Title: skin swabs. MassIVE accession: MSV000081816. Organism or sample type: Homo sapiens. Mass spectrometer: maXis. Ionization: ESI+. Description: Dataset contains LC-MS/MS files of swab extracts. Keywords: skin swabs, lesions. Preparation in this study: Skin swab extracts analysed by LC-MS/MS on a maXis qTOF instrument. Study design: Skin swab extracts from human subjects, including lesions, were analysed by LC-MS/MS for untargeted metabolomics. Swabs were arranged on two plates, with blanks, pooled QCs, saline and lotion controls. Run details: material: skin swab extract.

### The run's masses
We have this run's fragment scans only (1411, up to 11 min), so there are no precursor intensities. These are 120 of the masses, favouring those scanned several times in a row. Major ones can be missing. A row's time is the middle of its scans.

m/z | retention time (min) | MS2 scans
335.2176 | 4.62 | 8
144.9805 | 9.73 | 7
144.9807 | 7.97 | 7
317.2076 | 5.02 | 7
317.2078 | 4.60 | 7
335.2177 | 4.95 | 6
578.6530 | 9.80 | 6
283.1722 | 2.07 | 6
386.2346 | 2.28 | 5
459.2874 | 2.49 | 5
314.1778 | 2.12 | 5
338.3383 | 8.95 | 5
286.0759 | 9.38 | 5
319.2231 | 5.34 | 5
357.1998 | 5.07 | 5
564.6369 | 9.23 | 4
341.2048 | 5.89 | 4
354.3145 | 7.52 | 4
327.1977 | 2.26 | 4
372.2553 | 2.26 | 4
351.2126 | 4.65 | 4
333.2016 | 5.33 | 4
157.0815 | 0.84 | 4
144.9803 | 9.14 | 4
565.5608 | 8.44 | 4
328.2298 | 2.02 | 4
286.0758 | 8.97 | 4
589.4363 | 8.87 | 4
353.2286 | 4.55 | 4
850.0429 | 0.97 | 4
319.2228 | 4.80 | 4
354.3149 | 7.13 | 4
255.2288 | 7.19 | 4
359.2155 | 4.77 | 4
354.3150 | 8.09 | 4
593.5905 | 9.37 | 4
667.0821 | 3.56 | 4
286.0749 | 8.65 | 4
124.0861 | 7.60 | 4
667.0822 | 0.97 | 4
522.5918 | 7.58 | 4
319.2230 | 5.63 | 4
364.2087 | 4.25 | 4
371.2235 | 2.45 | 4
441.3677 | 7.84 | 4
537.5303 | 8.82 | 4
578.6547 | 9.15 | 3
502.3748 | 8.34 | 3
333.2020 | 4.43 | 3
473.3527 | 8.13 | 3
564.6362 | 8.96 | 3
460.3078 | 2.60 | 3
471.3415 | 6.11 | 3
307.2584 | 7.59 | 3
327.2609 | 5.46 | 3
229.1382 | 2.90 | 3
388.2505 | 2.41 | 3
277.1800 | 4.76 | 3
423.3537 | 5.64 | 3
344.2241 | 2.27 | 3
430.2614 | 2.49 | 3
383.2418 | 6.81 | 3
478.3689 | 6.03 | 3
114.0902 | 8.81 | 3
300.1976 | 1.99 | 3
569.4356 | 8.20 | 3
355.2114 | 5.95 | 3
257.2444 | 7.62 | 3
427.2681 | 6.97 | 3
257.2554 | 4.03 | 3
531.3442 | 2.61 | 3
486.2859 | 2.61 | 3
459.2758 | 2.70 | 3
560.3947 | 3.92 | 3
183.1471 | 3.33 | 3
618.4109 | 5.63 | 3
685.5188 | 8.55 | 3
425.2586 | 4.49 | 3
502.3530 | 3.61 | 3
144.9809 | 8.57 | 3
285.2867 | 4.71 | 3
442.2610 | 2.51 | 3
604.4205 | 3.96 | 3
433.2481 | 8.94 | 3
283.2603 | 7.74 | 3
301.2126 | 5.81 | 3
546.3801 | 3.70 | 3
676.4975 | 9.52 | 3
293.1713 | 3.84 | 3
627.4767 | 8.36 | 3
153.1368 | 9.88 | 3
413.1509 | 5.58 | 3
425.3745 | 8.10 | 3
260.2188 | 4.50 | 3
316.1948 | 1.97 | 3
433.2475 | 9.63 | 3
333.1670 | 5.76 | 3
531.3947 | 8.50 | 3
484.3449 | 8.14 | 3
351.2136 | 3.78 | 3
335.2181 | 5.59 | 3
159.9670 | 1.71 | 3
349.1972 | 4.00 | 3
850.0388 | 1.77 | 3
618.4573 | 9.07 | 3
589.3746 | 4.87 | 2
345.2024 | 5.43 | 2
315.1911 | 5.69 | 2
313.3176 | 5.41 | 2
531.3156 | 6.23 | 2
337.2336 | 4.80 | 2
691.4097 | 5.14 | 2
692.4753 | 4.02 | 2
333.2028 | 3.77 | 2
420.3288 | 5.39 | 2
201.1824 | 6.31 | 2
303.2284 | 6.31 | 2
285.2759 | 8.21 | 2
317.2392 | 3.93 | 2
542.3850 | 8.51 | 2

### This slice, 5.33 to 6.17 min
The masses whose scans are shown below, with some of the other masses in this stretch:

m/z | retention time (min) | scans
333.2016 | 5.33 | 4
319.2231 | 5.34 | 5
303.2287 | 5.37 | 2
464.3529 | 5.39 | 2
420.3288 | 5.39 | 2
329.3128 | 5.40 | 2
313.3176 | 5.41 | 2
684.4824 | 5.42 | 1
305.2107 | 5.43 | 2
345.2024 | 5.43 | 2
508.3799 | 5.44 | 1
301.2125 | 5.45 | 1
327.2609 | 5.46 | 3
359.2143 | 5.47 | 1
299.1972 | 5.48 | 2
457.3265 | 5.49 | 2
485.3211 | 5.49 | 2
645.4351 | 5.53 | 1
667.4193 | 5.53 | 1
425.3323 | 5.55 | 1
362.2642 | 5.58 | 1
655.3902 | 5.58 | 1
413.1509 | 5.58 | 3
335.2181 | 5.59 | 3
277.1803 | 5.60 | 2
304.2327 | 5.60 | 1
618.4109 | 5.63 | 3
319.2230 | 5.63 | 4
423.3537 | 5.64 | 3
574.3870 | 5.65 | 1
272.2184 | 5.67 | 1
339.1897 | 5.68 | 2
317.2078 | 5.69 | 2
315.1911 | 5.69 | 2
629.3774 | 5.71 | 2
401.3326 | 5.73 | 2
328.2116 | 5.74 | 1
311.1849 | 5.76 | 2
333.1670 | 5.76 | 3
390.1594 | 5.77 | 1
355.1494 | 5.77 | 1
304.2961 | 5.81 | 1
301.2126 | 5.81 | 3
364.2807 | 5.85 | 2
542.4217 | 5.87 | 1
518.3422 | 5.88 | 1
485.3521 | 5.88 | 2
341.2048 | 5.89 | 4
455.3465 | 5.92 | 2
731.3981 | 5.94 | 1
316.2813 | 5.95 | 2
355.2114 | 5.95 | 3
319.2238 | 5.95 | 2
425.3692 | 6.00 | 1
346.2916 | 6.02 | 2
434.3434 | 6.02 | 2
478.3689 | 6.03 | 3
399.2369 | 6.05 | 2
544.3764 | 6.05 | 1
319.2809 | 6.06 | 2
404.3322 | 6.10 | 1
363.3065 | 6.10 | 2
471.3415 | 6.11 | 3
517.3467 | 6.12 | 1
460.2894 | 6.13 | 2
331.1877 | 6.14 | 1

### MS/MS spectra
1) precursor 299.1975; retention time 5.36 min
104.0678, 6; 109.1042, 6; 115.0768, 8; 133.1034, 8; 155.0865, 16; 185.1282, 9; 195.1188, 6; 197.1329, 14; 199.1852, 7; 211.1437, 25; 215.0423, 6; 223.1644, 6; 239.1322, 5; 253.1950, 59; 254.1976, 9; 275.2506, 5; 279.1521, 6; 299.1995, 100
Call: The ion is C20H27O2+. This scan alone may not settle the call. (p = 0.91).
Fragment ions:
  115.0768 C6H11O2+
  155.0865 C12H11+
  195.1188 C15H15+
  197.1329 C15H17+
  253.1950 C19H25+ (loss of CH2O2)
  299.1995 precursor

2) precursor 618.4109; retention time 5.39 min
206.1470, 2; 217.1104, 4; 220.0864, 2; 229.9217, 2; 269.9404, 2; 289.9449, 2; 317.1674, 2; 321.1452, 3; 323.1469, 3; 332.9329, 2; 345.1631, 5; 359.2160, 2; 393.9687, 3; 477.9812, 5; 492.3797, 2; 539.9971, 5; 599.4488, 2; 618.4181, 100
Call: Best ion formula, uncertain: C30H61NNaO10+. Another ion of the same compound would help confirm this.

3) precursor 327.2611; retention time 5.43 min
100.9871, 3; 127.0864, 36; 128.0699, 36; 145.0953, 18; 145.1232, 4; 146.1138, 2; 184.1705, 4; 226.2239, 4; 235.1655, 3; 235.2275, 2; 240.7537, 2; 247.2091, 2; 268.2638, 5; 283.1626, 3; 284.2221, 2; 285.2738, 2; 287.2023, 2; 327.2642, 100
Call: Best ion formula, uncertain: C18H35N2O3+. (p = 0.61).
Fragment ions:
  127.0864 C6H11N2O+
  128.0699 C6H10NO2+
  145.0953 C6H13N2O2+
  145.1232 C8H17O2+
  184.1705 C11H22NO+
  268.2638 C17H34NO+ (loss of CHNO2)
  284.2221 C16H30NO3+ (loss of C2H5N)
  327.2642 precursor

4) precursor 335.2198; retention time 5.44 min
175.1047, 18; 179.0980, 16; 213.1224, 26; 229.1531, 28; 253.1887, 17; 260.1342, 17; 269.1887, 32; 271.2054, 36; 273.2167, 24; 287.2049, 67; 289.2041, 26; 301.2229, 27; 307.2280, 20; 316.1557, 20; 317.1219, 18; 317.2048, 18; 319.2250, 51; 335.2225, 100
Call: Best ion formula, uncertain: C20H31O4+. Much of the strong signal is not assigned to this ion.

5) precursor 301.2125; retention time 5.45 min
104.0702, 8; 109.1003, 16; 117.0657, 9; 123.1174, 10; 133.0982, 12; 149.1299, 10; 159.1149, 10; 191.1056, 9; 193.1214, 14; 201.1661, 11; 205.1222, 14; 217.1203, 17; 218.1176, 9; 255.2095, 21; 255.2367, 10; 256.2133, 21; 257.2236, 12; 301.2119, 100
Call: Mass differences fit CO2 to 257.2236, CH2O2 to 255.2095. Low-mass fragments fit 123.1174 C9H15+, 104.0702 C4H10NO2+. No confident formula. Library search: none.

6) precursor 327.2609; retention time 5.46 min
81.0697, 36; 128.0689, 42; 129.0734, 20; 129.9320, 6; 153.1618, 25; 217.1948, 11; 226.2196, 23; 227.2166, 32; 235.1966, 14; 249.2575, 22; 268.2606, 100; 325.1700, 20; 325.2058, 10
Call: Best ion formula, uncertain: C18H35N2O3+. This scan alone may not settle the call. (p = 0.69).
Fragment ions:
  81.0697 C6H9+
  128.0689 C6H10NO2+
  153.1618 C11H21+
  217.1948 C16H25+
  268.2606 C17H34NO+ (loss of CHNO2)

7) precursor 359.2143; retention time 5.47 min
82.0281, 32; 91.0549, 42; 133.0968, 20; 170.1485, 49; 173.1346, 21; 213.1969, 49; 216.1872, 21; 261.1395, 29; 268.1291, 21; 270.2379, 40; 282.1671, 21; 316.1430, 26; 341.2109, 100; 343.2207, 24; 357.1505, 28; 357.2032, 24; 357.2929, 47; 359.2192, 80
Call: Best ion formula, uncertain: C20H32NaO4+. This scan alone may not settle the call. Much of the strong signal is not assigned to this ion.

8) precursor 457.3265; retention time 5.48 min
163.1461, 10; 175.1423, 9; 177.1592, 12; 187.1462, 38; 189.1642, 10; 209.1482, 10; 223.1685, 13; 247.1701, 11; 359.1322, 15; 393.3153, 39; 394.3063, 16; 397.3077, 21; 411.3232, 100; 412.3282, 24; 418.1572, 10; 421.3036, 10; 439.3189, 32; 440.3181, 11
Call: The ion is C29H45O4+. This scan alone may not settle the call. (p = 0.94).
Fragment ions:
  163.1461 C12H19+
  187.1462 C14H19+
  189.1642 C14H21+
  223.1685 C14H23O2+
  247.1701 C16H23O2+
  393.3153 C28H41O+ (loss of CH2O2 + H2O)
  397.3077 C27H41O2+ (loss of C2H4O2)
  411.3232 C28H43O2+ (loss of CH2O2)
  439.3189 C29H43O3+ (loss of H2O)

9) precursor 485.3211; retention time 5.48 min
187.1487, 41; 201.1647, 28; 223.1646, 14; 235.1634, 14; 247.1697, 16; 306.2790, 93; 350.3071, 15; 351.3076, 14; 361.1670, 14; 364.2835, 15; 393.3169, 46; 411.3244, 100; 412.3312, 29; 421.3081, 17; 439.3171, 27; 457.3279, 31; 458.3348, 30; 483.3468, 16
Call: The ion is C30H45O5+. This scan alone may not settle the call. (p = 0.94).
Fragment ions:
  187.1487 C14H19+
  201.1647 C15H21+
  247.1697 C16H23O2+
  351.3076 C26H39+
  393.3169 C28H41O+ (loss of C2H4O4)
  411.3244 C28H43O2+ (loss of C2H2O3)
  421.3081 C29H41O2+ (loss of CH2O2 + H2O)
  439.3171 C29H43O3+ (loss of CH2O2)
  457.3279 C29H45O4+ (loss of CO)

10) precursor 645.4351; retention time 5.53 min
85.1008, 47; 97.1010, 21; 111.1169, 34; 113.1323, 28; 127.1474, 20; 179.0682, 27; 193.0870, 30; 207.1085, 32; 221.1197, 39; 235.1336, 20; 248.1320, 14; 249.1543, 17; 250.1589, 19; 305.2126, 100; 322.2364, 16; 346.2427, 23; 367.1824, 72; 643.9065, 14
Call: Low-mass fragments fit 127.1474 C9H19+, 113.1323 C8H17+, 111.1169 C8H15+, 97.1010 C7H13+, 85.1008 C6H13+. No confident formula. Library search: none.

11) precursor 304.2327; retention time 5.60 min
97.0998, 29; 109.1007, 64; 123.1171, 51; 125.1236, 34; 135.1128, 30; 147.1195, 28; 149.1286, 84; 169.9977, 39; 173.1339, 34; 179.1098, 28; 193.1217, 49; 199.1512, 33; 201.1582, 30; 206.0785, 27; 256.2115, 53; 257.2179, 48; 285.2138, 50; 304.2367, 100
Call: Low-mass fragments fit 97.0998 C7H13+. No confident formula. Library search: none.

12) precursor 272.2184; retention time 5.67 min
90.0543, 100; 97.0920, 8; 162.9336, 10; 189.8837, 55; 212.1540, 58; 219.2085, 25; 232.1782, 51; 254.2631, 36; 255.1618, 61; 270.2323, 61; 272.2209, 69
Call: Best ion formula, uncertain: C15H30NO3+. This scan alone may not settle the call.

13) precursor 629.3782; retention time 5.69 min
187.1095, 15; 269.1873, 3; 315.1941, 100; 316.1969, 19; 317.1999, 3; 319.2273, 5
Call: The ion is C40H53O6+. (p = 0.96). Likely class: Prenol lipids.
Fragment ions:
  187.1095 C13H15O+
  315.1941 C20H27O3+
  319.2273 C20H31O3+

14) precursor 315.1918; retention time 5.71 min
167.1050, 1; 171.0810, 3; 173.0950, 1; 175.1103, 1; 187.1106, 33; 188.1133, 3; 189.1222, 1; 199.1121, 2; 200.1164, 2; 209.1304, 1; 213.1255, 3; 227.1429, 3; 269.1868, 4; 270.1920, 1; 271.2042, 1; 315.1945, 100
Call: [M+H]+ of C20H26O3; a weak lead is CC(C)c1ccc2c(c1)C(=O)CC1C(C)(C(=O)O)CCCC21C or something close to it. (p = 0.64).
Candidates for C20H26O3 [M+H]+, with the chance of each:
  CC(C)c1ccc2c(c1)C(=O)CC1C(C)(C(=O)O)CCCC21C 0.31
  something else 0.69
Fragment ions:
  171.0810 C12H11O+
  187.1106 C13H15O+
  199.1121 C14H15O+
  209.1304 C16H17+
  213.1255 C15H17O+
  227.1429 C16H19O+ (loss of C4H8O2)
  269.1868 C19H25O+ (loss of CH2O2)
  315.1945 precursor

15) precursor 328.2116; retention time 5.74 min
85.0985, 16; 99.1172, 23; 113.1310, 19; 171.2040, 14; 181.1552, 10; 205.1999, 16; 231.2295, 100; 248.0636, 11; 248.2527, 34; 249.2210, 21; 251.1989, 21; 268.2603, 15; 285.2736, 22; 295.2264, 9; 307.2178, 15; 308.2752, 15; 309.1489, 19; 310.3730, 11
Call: Mass differences fit SO3 to 248.2527. Low-mass fragments fit 113.1310 C8H17+, 99.1172 C7H15+. No confident formula. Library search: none.

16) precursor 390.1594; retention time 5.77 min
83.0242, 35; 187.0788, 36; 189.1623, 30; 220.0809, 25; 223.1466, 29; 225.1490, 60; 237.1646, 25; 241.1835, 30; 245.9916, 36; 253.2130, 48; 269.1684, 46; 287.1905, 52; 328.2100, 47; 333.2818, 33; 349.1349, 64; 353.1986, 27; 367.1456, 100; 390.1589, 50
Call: Mass differences fit C8H13NO5 to 187.0788. Low-mass fragments fit 83.0242 C3H3N2O+. No confident formula. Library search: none.

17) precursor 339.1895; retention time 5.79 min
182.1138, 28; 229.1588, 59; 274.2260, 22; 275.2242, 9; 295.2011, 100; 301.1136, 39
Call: The ion is C20H28NaO3+. Another ion of the same compound would help confirm this. (p = 0.92).
Fragment ions:
  229.1588 C16H21O+
  295.2011 C19H28NaO+ (loss of CO2)

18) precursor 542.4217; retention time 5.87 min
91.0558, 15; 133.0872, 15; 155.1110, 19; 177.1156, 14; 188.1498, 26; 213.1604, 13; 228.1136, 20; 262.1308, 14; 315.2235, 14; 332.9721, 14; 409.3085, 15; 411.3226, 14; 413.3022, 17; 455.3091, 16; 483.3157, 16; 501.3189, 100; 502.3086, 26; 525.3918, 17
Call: Mass differences fit NH3 to 525.3918. No confident formula. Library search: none.

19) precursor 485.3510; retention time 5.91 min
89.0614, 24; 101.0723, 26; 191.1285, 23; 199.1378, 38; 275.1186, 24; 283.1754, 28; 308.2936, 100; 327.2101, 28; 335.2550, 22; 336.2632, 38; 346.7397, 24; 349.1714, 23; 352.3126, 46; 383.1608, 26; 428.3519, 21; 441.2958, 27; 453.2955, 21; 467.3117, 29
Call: Low-mass fragments fit 101.0723 C4H9N2O+, 89.0614 C4H9O2+. No confident formula. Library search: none.

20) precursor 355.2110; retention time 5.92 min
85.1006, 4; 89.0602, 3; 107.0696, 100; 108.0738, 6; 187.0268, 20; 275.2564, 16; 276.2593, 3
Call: Likely 2-(2-dodecoxyethoxy)ethyl hydrogen sulfate, CCCCCCCCCCCCOCCOCCOS(=O)(=O)O or a close isomer (C16H34O6S, [M+H]+). (p = 0.76).
Fragment ions:
  85.1006 C6H13+
  107.0696 C4H11O3+
  187.0268 C4H11O6S+
  275.2564 C16H35O3+ (loss of SO3)

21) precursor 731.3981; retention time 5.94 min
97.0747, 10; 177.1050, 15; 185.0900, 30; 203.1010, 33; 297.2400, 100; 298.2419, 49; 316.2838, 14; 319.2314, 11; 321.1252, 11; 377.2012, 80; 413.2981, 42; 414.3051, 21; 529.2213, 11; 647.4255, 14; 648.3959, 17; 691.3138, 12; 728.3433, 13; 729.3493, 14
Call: Elutes with scan 20, and the two masses fit one molecule, C16H34O6S, as [M+H]+ there and [2M+Na]+ here. So this ion is probably C32H68NaO12S2+.

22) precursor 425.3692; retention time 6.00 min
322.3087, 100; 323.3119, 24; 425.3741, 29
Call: [M+H]+ of C25H48N2O3; a weak lead is CCCCCCCCC=CCCCCCCCC(=O)NCCC[N+](C)(C)CC(=O)[O-] or something close to it. (p = 0.69).
Fragment ions:
  322.3087 C21H40NO+
  425.3741 precursor

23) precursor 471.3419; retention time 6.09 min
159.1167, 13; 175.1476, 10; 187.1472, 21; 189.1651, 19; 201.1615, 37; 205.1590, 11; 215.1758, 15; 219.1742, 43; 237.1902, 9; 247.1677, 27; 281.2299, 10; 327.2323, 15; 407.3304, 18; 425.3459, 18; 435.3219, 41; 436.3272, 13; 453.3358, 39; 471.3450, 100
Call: The ion is C30H47O4+. (p = 1.00). Likely class: Prenol lipids.
Fragment ions:
  159.1167 C12H15+
  175.1476 C13H19+
  187.1472 C14H19+
  189.1651 C14H21+
  201.1615 C15H21+
  205.1590 C14H21O+
  219.1742 C15H23O+
  247.1677 C16H23O2+
  327.2323 C22H31O2+
  407.3304 C29H43O+ (loss of CH2O2 + H2O)
  425.3459 C29H45O2+ (loss of CH2O2)
  435.3219 C30H43O2+ (loss of 2 H2O)
  453.3358 C30H45O3+ (loss of H2O)
  471.3450 precursor

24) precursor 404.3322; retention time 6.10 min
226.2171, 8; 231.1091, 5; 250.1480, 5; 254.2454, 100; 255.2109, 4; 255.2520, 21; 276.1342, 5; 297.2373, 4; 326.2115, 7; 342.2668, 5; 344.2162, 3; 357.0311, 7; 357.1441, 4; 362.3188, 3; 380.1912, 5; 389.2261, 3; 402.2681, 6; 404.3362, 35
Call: Likely formula C22H45NO5 ([M+H]+, ion C22H46NO5+). This scan alone may not settle the call. (p = 0.73).
Candidates for C22H45NO5 [M+H]+, with the chance of each:
  CCCCCCCCCCCCCC(=O)NCCOCCOCCOCCO (in silico) 0.15
  something else 0.85
Fragment ions:
  226.2171 C14H28NO+
  254.2454 C16H32NO+
  342.2668 C19H36NO4+
  404.3362 precursor

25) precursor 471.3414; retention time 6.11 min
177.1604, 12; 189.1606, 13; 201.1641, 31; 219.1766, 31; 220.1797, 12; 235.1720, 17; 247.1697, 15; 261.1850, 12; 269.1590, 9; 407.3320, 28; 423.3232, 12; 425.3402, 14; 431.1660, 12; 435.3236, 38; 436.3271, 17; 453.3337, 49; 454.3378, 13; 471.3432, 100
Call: Likely formula C30H46O4 ([M+H]+, ion C30H47O4+). (p = 0.81).
Candidates, with the chance of each:
  C=C(C)C1CCC2(C(=O)O)CCC3(C)C(CCC4C5(C)CCC(=O)C(C)(C)C5C(O)CC43C)C12 as [M+H]+ 0.45
  Asiatic Acid, CC1CCC2(C(=O)O)CCC3(C)C(=CCC4C5(C)CC(O)C(O)C(C)(CO)C5CCC43C)C2C1C as [M+H-H2O]+ 0.12
  CC1(C)CCC2(C(=O)O)CCC3(C)C(=CCC4C5(C)CCC(=O)C(C)(CO)C5CCC43C)C2C1 as [M+H]+ 0.09
  something else 0.34
Fragment ions:
  201.1641 C15H21+
  219.1766 C15H23O+
  247.1697 C16H23O2+
  261.1850 C17H25O2+
  407.3320 C29H43O+ (loss of CH2O2 + H2O)
  423.3232 C29H43O2+ (loss of CH4O2)
  425.3402 C29H45O2+ (loss of CH2O2)
  435.3236 C30H43O2+ (loss of 2 H2O)
  453.3337 C30H45O3+ (loss of H2O)
  471.3432 precursor

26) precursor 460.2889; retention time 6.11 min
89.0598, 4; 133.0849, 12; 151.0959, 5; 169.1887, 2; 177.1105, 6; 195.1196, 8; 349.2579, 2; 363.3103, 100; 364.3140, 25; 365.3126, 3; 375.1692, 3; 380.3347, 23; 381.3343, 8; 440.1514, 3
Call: [M+NH4]+ of C20H42O8S; a weak lead is CCCCCCCCCCCCOCCOCCOCCOCCOS(=O)(=O)O or something close to it. (p = 0.63). Likely class: Organic sulfuric acids and derivatives.
Fragment ions:
  133.0849 C6H13O3+
  151.0959 C6H15O4+
  177.1105 C8H17O4+
  195.1196 C12H19S+
  363.3103 C20H43O5+ (loss of H3NO3S)

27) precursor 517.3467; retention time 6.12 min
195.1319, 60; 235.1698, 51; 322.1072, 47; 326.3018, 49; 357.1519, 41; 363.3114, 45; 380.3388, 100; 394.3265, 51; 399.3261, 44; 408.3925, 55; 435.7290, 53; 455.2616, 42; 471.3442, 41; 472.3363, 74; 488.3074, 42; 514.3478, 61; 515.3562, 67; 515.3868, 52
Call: Best ion formula, uncertain: C31H49O6+. This scan alone may not settle the call.

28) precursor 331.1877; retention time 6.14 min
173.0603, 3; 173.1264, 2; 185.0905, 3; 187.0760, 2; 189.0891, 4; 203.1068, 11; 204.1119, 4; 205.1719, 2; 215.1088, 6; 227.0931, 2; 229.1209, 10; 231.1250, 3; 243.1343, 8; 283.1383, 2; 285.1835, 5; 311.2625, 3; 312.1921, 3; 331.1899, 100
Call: Likely formula C20H26O4 ([M+H]+, ion C20H27O4+). (p = 0.86).
Candidates for C20H26O4 [M+H]+, with the chance of each:
  Carnosol, CC(C)c1cc2c(c(O)c1O)C13CCCC(C)(C)C1CC2OC3=O 0.22
  something else 0.78
Fragment ions:
  173.0603 C11H9O2+
  187.0760 C12H11O2+
  189.0891 C12H13O2+
  203.1068 C13H15O2+
  215.1088 C14H15O2+
  229.1209 C15H17O2+
  285.1835 C19H25O2+ (loss of CH2O2)
  331.1899 precursor

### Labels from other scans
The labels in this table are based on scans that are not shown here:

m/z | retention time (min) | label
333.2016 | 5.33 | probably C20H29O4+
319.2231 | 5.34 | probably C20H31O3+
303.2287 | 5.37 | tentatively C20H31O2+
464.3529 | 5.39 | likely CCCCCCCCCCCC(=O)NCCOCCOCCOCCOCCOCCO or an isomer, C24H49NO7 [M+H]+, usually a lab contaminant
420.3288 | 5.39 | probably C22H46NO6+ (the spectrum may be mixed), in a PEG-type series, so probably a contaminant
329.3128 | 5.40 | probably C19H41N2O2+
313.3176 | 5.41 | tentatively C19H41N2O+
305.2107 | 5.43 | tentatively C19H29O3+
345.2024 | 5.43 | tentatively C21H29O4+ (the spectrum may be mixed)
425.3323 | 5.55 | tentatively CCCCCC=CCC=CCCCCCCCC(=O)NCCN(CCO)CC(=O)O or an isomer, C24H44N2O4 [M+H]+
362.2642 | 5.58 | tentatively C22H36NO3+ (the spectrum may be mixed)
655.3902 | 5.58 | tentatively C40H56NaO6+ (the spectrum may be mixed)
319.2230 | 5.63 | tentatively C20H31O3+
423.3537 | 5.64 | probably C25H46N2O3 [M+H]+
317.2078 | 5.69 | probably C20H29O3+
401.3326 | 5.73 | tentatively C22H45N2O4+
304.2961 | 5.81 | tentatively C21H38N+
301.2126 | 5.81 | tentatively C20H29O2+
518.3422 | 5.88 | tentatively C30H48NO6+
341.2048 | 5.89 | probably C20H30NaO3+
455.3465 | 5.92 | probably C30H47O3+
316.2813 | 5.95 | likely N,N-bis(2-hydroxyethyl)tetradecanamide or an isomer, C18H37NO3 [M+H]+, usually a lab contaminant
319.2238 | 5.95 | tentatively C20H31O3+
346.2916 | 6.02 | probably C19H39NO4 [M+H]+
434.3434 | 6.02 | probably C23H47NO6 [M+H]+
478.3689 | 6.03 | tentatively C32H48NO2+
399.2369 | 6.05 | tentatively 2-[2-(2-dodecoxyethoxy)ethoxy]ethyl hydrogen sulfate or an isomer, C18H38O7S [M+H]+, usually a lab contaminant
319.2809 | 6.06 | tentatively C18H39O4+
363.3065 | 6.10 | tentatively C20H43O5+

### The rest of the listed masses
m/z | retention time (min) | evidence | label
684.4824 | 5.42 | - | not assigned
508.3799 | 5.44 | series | probably an ethoxylated polymer, one of a series 44.026 Da apart in neutral mass
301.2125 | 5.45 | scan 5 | not assigned
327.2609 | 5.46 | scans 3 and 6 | tentatively C18H35N2O3+
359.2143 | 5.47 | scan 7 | tentatively C20H32NaO4+ (the spectrum may be mixed)
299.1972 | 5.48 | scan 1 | probably C20H27O2+
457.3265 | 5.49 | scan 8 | probably C29H45O4+
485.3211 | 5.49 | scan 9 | probably C30H45O5+
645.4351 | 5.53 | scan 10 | not assigned
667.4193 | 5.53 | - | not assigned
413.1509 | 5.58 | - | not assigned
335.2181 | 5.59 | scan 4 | tentatively C20H31O4+ (the spectrum may be mixed)
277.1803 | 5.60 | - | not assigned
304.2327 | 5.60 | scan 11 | not assigned
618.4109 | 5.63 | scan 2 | tentatively C30H61NNaO10+, in a PEG-type series, so probably a contaminant
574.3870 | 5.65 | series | probably an ethoxylated polymer, one of a series 44.026 Da apart in neutral mass
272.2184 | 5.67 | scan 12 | tentatively C15H30NO3+
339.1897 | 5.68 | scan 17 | probably C20H28NaO3+
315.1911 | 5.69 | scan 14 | tentatively CC(C)c1ccc2c(c1)C(=O)CC1C(C)(C(=O)O)CCCC21C or an isomer, C20H26O3 [M+H]+
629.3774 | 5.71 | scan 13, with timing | probably [2M+H]+ of the molecule that gives 315.1911 (tentatively CC(C)c1ccc2c(c1)C(=O)CC1C(C)(C(=O)O)CCCC21C or an isomer)
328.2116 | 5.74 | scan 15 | not assigned
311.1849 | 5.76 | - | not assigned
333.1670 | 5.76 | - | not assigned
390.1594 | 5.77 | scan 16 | not assigned
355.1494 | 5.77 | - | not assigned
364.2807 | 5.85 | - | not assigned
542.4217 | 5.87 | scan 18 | not assigned
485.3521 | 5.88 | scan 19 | not assigned
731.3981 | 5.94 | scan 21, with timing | probably [2M+Na]+ of the molecule that gives 355.2114 (likely 2-(2-dodecoxyethoxy)ethyl hydrogen sulfate or an isomer), usually a lab contaminant
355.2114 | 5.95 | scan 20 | likely 2-(2-dodecoxyethoxy)ethyl hydrogen sulfate or an isomer, C16H34O6S [M+H]+, usually a lab contaminant
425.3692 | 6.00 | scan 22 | tentatively CCCCCCCCC=CCCCCCCCC(=O)NCCC[N+](C)(C)CC(=O)[O-] or an isomer, C25H48N2O3 [M+H]+, usually a lab contaminant
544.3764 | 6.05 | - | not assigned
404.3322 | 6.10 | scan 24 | probably C22H45NO5 [M+H]+
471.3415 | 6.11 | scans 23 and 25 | probably C30H46O4 [M+H]+
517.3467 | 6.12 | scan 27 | tentatively C31H49O6+
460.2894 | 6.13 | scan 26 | tentatively CCCCCCCCCCCCOCCOCCOCCOCCOS(=O)(=O)O or an isomer, C20H42O8S [M+NH4]+, usually a lab contaminant
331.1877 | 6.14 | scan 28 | probably C20H26O4 [M+H]+

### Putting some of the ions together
- At 5.69 min, 2 masses probably come from one molecule, tentatively CC(C)c1ccc2c(c1)C(=O)CC1C(C)(C(=O)O)CCCC21C or an isomer (C20H26O3): 315.1911 [M+H]+ and 629.3774 [2M+H]+.
- At 5.95 min, 2 masses probably come from one molecule, likely 2-(2-dodecoxyethoxy)ethyl hydrogen sulfate or an isomer (C16H34O6S), usually a lab contaminant: 355.2114 [M+H]+ and 731.3981 [2M+Na]+.